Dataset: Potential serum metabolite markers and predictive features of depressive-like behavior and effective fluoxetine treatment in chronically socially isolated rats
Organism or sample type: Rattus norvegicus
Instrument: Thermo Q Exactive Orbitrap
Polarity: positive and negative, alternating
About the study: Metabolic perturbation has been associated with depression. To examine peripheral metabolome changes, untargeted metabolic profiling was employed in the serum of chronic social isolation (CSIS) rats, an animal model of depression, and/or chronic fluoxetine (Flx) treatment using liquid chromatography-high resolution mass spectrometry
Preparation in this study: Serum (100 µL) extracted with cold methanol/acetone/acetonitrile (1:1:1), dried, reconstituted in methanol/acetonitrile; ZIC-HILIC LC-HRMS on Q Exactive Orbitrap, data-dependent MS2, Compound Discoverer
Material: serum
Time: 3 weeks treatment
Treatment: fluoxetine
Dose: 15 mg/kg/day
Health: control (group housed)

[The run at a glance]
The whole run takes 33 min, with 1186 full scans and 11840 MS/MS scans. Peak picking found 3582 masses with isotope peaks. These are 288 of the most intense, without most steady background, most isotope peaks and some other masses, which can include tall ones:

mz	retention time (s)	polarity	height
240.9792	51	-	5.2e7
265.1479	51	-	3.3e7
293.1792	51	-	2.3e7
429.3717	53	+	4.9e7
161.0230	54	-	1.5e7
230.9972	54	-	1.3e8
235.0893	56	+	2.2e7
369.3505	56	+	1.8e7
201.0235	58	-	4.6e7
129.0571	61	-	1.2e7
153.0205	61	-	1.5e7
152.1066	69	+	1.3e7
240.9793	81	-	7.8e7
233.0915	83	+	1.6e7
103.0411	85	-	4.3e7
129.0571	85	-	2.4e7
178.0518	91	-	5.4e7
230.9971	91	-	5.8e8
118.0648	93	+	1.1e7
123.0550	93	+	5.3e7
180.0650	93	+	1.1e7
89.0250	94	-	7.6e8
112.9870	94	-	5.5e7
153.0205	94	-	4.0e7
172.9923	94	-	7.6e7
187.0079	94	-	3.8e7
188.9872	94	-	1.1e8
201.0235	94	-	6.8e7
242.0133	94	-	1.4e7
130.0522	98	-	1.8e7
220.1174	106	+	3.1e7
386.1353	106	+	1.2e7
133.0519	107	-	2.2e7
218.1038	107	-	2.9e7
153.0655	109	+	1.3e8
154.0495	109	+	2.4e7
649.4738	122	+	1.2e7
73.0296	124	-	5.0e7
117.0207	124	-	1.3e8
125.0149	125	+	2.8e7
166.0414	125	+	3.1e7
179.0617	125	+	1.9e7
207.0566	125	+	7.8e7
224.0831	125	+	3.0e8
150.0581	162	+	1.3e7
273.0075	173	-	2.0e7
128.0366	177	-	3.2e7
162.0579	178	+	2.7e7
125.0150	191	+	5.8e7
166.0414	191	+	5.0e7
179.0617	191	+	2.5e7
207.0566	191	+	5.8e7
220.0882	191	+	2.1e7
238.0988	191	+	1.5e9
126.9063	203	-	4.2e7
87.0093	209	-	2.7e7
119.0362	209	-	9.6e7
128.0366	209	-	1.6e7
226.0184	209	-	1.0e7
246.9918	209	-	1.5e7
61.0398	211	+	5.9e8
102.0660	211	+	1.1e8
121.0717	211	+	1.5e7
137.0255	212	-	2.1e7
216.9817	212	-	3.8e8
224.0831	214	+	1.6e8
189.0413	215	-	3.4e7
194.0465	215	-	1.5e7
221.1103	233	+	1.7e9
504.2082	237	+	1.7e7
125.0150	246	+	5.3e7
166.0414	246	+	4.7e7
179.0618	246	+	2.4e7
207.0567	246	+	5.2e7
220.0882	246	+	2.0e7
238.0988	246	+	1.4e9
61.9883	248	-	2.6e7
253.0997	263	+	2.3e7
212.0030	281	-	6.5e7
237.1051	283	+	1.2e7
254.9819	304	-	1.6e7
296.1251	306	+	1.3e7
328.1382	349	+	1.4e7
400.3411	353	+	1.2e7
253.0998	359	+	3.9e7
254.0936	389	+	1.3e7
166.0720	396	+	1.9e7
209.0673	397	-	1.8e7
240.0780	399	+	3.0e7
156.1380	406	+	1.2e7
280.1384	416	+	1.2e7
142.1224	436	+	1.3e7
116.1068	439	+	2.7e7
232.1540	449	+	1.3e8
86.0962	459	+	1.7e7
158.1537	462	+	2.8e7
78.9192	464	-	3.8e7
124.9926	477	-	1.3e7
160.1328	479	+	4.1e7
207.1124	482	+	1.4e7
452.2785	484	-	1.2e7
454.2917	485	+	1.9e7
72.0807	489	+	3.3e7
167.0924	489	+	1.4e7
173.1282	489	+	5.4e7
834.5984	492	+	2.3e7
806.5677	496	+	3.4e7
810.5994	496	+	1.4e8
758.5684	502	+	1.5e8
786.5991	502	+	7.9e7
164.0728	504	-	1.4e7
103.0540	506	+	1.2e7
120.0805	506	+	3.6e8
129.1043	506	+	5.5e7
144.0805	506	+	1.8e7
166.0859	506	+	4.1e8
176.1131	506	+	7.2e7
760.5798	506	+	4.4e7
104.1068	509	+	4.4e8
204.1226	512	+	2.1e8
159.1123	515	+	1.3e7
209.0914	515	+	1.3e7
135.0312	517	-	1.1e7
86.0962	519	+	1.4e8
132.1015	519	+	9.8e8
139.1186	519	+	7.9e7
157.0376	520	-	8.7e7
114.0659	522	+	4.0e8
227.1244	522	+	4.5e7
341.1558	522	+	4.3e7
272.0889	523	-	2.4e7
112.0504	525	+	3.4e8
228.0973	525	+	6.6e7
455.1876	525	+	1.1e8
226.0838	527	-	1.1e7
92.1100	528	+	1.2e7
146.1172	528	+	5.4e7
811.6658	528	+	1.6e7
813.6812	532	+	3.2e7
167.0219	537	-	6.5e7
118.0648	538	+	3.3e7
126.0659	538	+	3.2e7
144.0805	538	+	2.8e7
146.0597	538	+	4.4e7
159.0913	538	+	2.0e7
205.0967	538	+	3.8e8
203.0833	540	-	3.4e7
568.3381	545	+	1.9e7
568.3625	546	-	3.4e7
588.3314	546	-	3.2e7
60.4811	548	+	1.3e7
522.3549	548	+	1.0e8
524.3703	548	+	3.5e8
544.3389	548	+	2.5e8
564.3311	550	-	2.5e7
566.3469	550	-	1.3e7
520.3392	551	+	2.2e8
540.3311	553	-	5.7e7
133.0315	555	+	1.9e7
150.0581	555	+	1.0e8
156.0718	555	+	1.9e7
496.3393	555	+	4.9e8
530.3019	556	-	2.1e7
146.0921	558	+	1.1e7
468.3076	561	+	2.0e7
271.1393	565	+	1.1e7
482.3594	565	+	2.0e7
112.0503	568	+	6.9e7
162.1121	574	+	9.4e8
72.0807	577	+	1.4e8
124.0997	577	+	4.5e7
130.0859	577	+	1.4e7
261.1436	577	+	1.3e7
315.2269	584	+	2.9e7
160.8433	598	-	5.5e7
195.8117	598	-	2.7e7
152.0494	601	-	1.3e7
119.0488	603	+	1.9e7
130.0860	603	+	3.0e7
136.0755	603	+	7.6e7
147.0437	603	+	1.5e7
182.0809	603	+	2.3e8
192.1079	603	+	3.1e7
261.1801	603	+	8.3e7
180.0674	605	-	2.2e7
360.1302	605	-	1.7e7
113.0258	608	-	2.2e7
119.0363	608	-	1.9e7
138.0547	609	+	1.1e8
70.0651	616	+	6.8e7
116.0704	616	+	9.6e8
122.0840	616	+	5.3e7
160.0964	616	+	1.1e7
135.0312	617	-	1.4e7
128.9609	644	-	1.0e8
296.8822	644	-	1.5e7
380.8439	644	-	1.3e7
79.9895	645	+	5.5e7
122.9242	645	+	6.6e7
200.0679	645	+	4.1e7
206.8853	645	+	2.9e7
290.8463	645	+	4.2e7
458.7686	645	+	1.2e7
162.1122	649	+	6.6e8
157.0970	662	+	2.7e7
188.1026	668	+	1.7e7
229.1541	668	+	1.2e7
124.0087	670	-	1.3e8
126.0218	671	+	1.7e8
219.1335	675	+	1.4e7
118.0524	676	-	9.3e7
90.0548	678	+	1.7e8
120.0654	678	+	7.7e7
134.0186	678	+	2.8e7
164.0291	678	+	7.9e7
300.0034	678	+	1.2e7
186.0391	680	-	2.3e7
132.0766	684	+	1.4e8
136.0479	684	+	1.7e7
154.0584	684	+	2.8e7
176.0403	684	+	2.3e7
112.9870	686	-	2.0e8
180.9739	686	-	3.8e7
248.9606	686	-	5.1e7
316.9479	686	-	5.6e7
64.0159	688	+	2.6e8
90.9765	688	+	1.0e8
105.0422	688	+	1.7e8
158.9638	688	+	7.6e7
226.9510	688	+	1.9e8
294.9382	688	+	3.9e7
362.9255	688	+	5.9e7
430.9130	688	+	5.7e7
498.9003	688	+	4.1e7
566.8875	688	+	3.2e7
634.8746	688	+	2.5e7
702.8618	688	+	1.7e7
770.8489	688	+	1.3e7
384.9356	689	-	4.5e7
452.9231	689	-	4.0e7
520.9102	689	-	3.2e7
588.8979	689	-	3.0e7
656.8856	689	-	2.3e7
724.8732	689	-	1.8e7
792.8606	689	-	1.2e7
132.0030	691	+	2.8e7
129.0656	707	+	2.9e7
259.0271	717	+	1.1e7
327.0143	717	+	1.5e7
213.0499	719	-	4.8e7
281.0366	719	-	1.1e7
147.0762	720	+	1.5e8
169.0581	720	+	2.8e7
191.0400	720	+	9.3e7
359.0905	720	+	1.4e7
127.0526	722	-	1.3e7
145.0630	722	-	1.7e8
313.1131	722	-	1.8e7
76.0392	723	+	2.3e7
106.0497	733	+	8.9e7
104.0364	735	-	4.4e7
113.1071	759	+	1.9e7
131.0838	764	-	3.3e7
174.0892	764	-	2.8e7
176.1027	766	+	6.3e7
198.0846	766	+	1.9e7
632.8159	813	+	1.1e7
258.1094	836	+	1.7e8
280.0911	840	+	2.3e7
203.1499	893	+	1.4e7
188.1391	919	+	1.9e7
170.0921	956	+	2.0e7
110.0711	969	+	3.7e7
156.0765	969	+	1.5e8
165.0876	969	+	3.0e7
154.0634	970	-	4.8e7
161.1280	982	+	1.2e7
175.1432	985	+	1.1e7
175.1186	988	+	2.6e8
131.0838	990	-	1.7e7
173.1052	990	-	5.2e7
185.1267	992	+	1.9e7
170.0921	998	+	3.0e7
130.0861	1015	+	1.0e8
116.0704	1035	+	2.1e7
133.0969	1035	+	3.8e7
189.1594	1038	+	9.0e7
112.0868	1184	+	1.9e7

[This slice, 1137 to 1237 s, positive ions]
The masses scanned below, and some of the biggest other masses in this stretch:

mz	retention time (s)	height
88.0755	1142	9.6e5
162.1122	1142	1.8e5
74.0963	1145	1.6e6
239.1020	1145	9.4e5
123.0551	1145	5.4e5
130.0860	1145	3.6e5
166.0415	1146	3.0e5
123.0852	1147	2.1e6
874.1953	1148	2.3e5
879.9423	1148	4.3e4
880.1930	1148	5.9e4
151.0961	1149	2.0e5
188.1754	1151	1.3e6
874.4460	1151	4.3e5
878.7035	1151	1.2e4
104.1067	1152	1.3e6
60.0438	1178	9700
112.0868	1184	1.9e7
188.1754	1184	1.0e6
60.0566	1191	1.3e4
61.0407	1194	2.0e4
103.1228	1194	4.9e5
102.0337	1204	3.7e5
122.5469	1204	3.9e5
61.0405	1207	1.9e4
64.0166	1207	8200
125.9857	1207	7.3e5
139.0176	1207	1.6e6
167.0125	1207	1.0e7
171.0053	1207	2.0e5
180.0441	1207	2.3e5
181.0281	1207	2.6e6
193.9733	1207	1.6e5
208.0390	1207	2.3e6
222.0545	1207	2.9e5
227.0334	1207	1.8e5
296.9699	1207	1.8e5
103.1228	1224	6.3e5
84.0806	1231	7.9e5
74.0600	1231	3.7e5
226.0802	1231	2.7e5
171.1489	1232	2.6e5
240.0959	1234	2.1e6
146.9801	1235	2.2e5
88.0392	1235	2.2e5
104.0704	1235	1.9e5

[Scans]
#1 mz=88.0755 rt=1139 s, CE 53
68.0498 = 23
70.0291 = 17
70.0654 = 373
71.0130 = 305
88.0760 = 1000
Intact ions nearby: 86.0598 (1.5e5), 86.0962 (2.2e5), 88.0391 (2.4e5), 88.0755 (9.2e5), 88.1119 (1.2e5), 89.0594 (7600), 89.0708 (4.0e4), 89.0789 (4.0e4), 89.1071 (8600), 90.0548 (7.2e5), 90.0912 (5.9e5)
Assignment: Likely formula C4H9NO ([M+H]+, ion C4H10NO+). Confidence 0.93.
Peaks: 88.0760 C4H10NO+ (precursor); 70.0654 C4H8N+ (H2O lost)
Chance of each structure for C4H9NO [M+H]+: 2-(1-Aziridinyl)ethanol, OCCN1CC1, p=17%; pyrrolidin-3-ol, OC1CCNC1, p=6%; Morpholine, C1COCCN1, p=6%; 3-aminobutan-2-one, CC(=O)C(C)N, p=4%; none of these, p=67%

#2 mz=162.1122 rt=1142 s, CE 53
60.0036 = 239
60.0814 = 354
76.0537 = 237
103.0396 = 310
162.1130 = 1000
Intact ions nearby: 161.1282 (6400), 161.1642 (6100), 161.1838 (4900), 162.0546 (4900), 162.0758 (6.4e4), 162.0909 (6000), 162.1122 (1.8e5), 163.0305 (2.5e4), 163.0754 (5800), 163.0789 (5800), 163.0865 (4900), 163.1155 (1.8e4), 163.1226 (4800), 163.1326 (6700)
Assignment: Composition C7H16NO3+; not identified further. Confidence 1.00.
Peaks: 162.1130 C7H16NO3+ (precursor); 103.0396 C4H7O3+ (C3H9N lost); 60.0814 C3H10N+ (C4H6O3 lost)

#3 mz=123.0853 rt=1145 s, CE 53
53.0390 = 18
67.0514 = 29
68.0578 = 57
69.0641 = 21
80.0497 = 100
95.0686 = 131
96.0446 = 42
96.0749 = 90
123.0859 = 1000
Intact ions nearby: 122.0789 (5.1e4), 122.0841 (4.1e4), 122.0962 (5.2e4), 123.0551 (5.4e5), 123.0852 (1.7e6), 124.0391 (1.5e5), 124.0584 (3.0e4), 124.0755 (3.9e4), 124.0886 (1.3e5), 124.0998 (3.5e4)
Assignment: Neutral losses: HCN to 96.0749.

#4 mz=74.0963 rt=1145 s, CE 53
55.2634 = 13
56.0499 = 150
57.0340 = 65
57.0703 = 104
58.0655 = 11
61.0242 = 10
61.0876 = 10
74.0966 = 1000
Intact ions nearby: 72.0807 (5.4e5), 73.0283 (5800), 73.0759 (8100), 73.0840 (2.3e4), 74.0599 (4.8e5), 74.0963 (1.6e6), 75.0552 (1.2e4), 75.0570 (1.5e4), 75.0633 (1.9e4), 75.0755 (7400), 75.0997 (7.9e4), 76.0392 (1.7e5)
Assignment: Best ion formula, uncertain: C4H12N+.

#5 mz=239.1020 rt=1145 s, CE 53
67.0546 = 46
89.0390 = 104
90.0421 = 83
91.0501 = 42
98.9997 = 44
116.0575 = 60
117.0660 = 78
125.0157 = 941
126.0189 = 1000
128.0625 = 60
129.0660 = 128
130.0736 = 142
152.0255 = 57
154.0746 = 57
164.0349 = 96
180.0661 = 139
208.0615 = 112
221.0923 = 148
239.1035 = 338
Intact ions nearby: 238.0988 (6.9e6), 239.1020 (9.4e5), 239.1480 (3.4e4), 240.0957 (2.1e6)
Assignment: Composition C13H17ClNO+; not identified further. The selected precursor is its M+1 isotope peak.

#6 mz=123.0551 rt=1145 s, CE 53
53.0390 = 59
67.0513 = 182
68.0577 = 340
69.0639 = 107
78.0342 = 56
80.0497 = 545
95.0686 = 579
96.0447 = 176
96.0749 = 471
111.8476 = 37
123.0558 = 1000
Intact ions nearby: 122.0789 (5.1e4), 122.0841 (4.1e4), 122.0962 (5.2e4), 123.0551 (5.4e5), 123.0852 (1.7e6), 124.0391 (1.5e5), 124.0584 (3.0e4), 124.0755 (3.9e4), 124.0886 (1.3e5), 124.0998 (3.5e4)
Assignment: Composition C6H7N2O+; not identified further. The spectrum may be mixed.

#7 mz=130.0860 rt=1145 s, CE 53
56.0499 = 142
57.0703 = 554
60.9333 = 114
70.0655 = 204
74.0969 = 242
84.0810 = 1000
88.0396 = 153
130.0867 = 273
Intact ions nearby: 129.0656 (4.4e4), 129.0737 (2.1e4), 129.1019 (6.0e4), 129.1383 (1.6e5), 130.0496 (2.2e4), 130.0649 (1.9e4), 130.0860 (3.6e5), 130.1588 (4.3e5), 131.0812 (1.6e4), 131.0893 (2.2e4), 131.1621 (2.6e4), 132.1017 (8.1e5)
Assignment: Likely formula C6H11NO2 ([M+H]+, ion C6H12NO2+). Confidence 0.96. Likely class: Carboxylic acids and derivatives.
Peaks: 130.0867 C6H12NO2+ (precursor); 88.0396 C3H6NO2+ (C3H6 lost); 84.0810 C5H10N+ (CH2O2 lost); 74.0969 C4H12N+ (C2O2 lost); 70.0655 C4H8N+ (C2H4O2 lost); 57.0703 C4H9+ (C2H3NO2 lost); 56.0499 C3H6N+ (C3H6O2 lost)
Chance of each structure for C6H11NO2 [M+H]+: Pipecolic acid, O=C(O)C1CCCCN1, p=16%; 2-iminohexanoic acid, CCCCC(=N)C(=O)O, p=4%; none of these, p=80%

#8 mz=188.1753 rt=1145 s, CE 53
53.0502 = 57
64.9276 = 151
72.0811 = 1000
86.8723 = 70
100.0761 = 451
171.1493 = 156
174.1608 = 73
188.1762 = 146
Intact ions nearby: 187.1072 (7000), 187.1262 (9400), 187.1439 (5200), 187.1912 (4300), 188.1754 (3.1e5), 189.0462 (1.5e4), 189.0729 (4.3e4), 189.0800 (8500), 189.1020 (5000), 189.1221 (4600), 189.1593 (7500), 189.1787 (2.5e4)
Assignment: [M+H]+ of C9H21N3O; best candidate, uncertain: N1-Acetylspermidine, CC(=O)NCCCNCCCCN. Confidence 0.51. Likely class: Carboximidic acids and derivatives.
Peaks: 188.1762 C9H22N3O+ (precursor); 174.1608 C8H20N3O+ (CH2 lost); 171.1493 C9H19N2O+ (NH3 lost); 100.0761 C5H10NO+ (C4H12N2 lost); 72.0811 C4H10N+ (C5H12N2O lost)
Chance of each structure for C9H21N3O [M+H]+: N1-Acetylspermidine, CC(=O)NCCCNCCCCN, p=51%; N8-Acetylspermidine, CC(=O)NCCCCNCCCN, p=6%; none of these, p=43%

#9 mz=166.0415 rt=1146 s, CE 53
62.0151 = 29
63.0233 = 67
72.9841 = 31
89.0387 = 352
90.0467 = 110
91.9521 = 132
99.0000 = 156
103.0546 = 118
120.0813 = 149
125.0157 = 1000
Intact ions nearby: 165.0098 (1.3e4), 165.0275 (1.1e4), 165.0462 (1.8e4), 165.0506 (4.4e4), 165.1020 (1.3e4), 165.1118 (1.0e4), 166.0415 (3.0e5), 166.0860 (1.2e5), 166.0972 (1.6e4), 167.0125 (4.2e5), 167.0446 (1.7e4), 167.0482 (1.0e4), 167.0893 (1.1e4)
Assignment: Composition C9H9ClN+; not identified further. Confidence 0.99. Likely class: Benzene and substituted derivatives.
Peaks: 125.0157 C7H6Cl+ (C2H3N lost); 103.0546 C8H7+ (CH2ClN lost); 99.0000 C5H4Cl+ (C4H5N lost); 90.0467 C7H6+•; 89.0387 C7H5+ (C2H4ClN lost); 63.0233 C5H3+ (C4H6ClN lost)

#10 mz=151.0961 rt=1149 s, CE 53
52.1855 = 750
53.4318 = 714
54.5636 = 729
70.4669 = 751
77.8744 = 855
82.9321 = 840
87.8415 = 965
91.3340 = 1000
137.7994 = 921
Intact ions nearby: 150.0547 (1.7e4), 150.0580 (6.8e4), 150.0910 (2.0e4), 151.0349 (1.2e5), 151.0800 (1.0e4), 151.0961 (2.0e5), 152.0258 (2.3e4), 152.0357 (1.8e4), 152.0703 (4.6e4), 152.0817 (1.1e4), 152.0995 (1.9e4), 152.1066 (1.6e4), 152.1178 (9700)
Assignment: Best ion formula, uncertain: C6H15O4+. This scan alone may not settle the call. Much of the strong signal is not assigned to this ion.

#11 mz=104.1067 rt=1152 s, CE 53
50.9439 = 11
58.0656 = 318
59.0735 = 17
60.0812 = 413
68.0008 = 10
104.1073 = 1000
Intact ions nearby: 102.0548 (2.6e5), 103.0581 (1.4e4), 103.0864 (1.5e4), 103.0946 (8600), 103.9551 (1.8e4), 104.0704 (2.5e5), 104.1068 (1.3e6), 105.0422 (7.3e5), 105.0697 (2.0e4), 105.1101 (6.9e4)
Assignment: [M]+ of C5H14NO; best candidate, uncertain: Choline, C[N+](C)(C)CCO. Confidence 0.59. Likely class: Organonitrogen compounds.
Peaks: 104.1073 C5H14NO+ (precursor); 60.0812 C3H10N+ (C2H4O lost); 58.0656 C3H8N+ (C2H6O lost)
Chance of each structure for C5H14NO [M]+: Choline, C[N+](C)(C)CCO, p=59%; none of these, p=41%

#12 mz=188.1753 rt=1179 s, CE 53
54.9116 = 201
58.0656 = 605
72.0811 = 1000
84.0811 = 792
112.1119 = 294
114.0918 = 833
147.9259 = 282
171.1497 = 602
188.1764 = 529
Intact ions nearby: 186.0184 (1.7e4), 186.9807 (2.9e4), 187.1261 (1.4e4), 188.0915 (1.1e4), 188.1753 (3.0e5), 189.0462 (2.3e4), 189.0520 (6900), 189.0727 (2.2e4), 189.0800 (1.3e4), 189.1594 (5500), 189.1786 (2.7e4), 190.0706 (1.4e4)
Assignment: [M+H]+ of N8-Acetylspermidine (C9H21N3O); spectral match. CC(O)=NCCCCNCCCN. Belongs to Carboximidic acids and derivatives.
Peaks: 188.1764 C9H22N3O+ (precursor); 171.1497 C9H19N2O+ (NH3 lost); 114.0918 C6H12NO+ from *CCCCN=C(C)O; 112.1119 C7H14N+ (C2H8N2O lost); 84.0811 C5H10N+ (C4H12N2O lost); 72.0811 C4H10N+ (C5H12N2O lost); 58.0656 C3H8N+ (C6H14N2O lost)

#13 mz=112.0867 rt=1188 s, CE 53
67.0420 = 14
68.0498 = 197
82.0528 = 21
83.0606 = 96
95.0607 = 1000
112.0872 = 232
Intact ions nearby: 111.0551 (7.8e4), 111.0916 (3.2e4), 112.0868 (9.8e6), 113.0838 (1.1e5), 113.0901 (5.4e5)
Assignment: Histamine, C5H9N3, [M+H]+, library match (level 2). SMILES c1(CCN)c[nH]cn1. Belongs to Organic nitrogen compounds > Organonitrogen compounds.
Peaks: 112.0872 C5H10N3+ (precursor); 95.0607 C5H7N2+ (NH3 lost); 83.0606 C4H7N2+ (CH3N lost); 68.0498 C4H6N+ (CH4N2 lost)

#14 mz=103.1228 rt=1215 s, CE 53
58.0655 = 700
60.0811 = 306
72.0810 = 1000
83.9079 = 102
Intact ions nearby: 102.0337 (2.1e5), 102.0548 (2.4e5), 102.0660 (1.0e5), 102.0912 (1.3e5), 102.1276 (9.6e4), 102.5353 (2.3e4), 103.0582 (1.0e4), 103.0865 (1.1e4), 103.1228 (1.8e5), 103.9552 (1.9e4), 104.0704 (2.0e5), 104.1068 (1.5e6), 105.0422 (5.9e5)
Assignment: Likely formula C5H14N2 ([M+H]+, ion C5H15N2+). Confidence 0.98. Likely class: Organonitrogen compounds.
Peaks: 72.0810 C4H10N+ (CH5N lost); 60.0811 C3H10N+ (C2H5N lost); 58.0655 C3H8N+ (C2H7N lost)

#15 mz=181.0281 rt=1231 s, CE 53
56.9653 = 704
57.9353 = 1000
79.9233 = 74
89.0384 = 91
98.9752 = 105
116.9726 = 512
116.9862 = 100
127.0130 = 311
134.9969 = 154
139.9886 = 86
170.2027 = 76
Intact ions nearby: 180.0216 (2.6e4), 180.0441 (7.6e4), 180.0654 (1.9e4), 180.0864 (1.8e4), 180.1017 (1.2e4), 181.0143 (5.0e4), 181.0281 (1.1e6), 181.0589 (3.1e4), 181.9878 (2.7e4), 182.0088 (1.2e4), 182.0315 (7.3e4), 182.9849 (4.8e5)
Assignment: Likely inorganic or metal-containing ion. Confidence 0.80.

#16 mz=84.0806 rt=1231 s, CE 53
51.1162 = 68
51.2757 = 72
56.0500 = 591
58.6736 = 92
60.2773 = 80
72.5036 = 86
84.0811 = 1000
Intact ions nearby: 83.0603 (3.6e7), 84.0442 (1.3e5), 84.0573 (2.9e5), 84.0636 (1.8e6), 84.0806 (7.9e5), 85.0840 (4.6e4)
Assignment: Likely formula C5H9N ([M+H]+, ion C5H10N+). This scan alone may not settle the call. Confidence 0.71. The spectrum may be mixed.
Peaks: 84.0811 C5H10N+ (precursor); 56.0500 C3H6N+ (C2H4 lost)
Chance of each structure for C5H9N [M+H]+: Pentanenitrile, CCCCC#N, p=29%; 2-Methylbutyronitrile, CCC(C)C#N, p=6%; none of these, p=65%

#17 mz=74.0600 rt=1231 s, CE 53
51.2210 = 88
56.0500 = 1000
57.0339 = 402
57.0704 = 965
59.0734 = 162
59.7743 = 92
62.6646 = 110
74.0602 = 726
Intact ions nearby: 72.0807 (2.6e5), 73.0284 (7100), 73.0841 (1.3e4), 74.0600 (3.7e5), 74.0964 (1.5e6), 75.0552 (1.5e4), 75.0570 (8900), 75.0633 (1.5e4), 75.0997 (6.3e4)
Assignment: Likely formula C3H7NO ([M+H]+, ion C3H8NO+). Confidence 0.88. The spectrum may be mixed.
Peaks: 74.0602 C3H8NO+ (precursor); 57.0339 C3H5O+ (NH3 lost); 56.0500 C3H6N+ (H2O lost)
Chance of each structure for C3H7NO [M+H]+: Aminoacetone, CC(=O)CN, p=51%; none of these, p=49%

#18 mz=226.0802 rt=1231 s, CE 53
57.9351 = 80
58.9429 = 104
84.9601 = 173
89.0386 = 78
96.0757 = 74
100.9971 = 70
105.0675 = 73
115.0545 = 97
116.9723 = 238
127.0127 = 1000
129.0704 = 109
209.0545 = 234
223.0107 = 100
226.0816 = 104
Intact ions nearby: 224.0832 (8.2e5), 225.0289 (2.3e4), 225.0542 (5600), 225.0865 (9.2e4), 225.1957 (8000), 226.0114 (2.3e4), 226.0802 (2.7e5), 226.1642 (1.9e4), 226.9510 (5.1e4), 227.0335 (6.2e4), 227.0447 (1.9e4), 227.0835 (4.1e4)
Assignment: Composition C12H15ClNO+; not identified further. The selected precursor is its M+2 isotope peak.

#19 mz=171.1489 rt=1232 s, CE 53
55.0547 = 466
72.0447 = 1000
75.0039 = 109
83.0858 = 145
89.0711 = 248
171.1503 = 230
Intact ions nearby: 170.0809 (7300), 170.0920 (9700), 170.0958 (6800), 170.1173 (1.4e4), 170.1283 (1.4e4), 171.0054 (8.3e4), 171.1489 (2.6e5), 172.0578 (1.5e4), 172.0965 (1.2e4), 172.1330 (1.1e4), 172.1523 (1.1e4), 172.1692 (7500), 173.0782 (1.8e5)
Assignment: [M+H]+ of C9H18N2O; best candidate, uncertain: 3-Cyclohexyl-1,1-dimethylurea, CN(C)C(=O)NC1CCCCC1. Confidence 0.52.
Peaks: 171.1503 C9H19N2O+ (precursor); 89.0711 C3H9N2O+ (C6H10 lost); 83.0858 C6H11+ (C3H8N2O lost); 72.0447 C3H6NO+ (C6H13N lost); 55.0547 C4H7+ (C5H12N2O lost)
Chance of each structure for C9H18N2O [M+H]+: 3-Cyclohexyl-1,1-dimethylurea, CN(C)C(=O)NC1CCCCC1, p=52%; none of these, p=48%

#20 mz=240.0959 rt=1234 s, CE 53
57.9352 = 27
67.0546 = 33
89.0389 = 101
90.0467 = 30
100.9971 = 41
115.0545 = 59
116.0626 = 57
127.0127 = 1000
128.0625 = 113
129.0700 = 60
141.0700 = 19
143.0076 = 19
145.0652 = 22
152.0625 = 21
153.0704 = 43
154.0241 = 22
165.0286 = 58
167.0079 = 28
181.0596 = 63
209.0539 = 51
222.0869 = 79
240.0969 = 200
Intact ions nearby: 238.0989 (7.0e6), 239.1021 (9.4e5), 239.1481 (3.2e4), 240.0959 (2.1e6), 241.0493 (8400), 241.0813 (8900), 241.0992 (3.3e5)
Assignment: Composition C13H17ClNO+; not identified further. The selected precursor is its M+2 isotope peak.

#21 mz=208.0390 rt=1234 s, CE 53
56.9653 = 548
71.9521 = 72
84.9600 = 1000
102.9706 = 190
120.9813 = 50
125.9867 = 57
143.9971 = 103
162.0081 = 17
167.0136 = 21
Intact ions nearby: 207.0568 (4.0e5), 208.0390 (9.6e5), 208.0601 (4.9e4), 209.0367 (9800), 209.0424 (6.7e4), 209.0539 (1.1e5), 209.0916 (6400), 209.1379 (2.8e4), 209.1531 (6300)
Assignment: Likely inorganic or metal-containing ion. Confidence 0.80.

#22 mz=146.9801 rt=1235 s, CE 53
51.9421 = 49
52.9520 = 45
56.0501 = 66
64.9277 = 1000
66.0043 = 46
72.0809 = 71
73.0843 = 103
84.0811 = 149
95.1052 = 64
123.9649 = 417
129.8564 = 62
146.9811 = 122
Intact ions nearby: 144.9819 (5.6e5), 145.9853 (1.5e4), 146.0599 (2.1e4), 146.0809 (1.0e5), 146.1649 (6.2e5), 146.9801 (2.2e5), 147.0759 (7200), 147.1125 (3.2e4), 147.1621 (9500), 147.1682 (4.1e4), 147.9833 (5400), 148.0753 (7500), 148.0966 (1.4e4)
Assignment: Likely inorganic or metal-containing ion. Confidence 0.80.

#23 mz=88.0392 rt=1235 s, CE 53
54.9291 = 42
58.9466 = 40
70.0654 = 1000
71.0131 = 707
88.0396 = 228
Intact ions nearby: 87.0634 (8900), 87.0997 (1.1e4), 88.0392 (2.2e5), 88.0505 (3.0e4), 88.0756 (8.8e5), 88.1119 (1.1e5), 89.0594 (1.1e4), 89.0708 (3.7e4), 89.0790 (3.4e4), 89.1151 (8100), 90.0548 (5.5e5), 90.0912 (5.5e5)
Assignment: Composition C3H6NO2+; not identified further. The spectrum may be mixed.

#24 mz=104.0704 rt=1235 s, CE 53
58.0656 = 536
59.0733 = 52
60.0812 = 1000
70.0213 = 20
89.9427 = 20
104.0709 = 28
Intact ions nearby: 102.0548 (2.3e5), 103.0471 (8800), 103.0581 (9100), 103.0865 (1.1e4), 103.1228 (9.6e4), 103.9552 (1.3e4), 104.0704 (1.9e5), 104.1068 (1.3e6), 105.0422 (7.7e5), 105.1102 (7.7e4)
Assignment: Likely formula C4H9NO2 ([M+H]+, ion C4H10NO2+). Confidence 0.74. The spectrum may be mixed.
Peaks: 104.0709 C4H10NO2+ (precursor); 60.0812 C3H10N+ (CO2 lost); 58.0656 C3H8N+ (CH2O2 lost)

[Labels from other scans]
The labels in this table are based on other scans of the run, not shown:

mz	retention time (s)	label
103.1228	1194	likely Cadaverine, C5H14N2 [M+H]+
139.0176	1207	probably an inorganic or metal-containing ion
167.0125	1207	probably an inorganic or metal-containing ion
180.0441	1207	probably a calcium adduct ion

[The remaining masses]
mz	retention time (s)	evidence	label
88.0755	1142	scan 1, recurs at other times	probably C4H9NO [M+H]+ (perhaps background, or a peak's tail)
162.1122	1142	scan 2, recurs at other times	C7H16NO3+ (perhaps background, or a peak's tail)
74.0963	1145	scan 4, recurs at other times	tentatively C4H12N+ (perhaps background, or a peak's tail)
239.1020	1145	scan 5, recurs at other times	perhaps an isotope peak of C13H17ClNO+ (perhaps background, or a peak's tail)
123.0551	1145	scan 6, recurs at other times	probably C6H7N2O+ (the spectrum may be mixed) (perhaps background, or a peak's tail)
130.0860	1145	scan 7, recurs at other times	probably C6H11NO2 [M+H]+ (perhaps background, or a peak's tail)
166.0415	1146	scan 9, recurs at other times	C9H9ClN+ (perhaps background, or a peak's tail)
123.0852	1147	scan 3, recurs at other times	unknown (perhaps background, or a peak's tail)
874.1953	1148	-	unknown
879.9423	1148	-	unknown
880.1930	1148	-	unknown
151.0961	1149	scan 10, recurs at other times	tentatively C6H15O4+ (the spectrum may be mixed) (perhaps background, or a peak's tail)
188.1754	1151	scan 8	tentatively N1-Acetylspermidine, C9H21N3O [M+H]+
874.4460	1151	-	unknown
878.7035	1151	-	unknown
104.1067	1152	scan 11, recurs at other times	tentatively Choline, C5H14NO [M]+ (perhaps background, or a peak's tail)
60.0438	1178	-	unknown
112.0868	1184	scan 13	putatively Histamine, C5H9N3 [M+H]+
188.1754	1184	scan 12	putatively N8-Acetylspermidine, C9H21N3O [M+H]+
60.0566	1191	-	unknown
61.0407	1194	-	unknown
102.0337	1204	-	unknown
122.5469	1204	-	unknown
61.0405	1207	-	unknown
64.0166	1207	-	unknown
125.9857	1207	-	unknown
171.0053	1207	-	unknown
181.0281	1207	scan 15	probably an inorganic or metal-containing ion
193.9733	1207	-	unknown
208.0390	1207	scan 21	probably an inorganic or metal-containing ion
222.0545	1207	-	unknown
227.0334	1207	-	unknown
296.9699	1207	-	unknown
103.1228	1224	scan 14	probably C5H14N2 [M+H]+
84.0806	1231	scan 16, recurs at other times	probably C5H9N [M+H]+ (the spectrum may be mixed) (perhaps background, or a peak's tail)
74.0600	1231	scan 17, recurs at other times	probably C3H7NO [M+H]+ (the spectrum may be mixed) (perhaps background, or a peak's tail)
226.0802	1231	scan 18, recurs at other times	perhaps an isotope peak of C12H15ClNO+ (perhaps background, or a peak's tail)
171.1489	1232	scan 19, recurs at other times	tentatively 3-Cyclohexyl-1,1-dimethylurea, C9H18N2O [M+H]+ (perhaps background, or a peak's tail)
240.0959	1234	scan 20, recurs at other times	perhaps an isotope peak of C13H17ClNO+ (perhaps background, or a peak's tail)
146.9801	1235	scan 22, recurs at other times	probably an inorganic or metal-containing ion (perhaps background, or a peak's tail)
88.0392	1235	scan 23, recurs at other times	probably C3H6NO2+ (the spectrum may be mixed) (perhaps background, or a peak's tail)
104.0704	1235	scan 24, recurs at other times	probably C4H9NO2 [M+H]+ (the spectrum may be mixed) (perhaps background, or a peak's tail)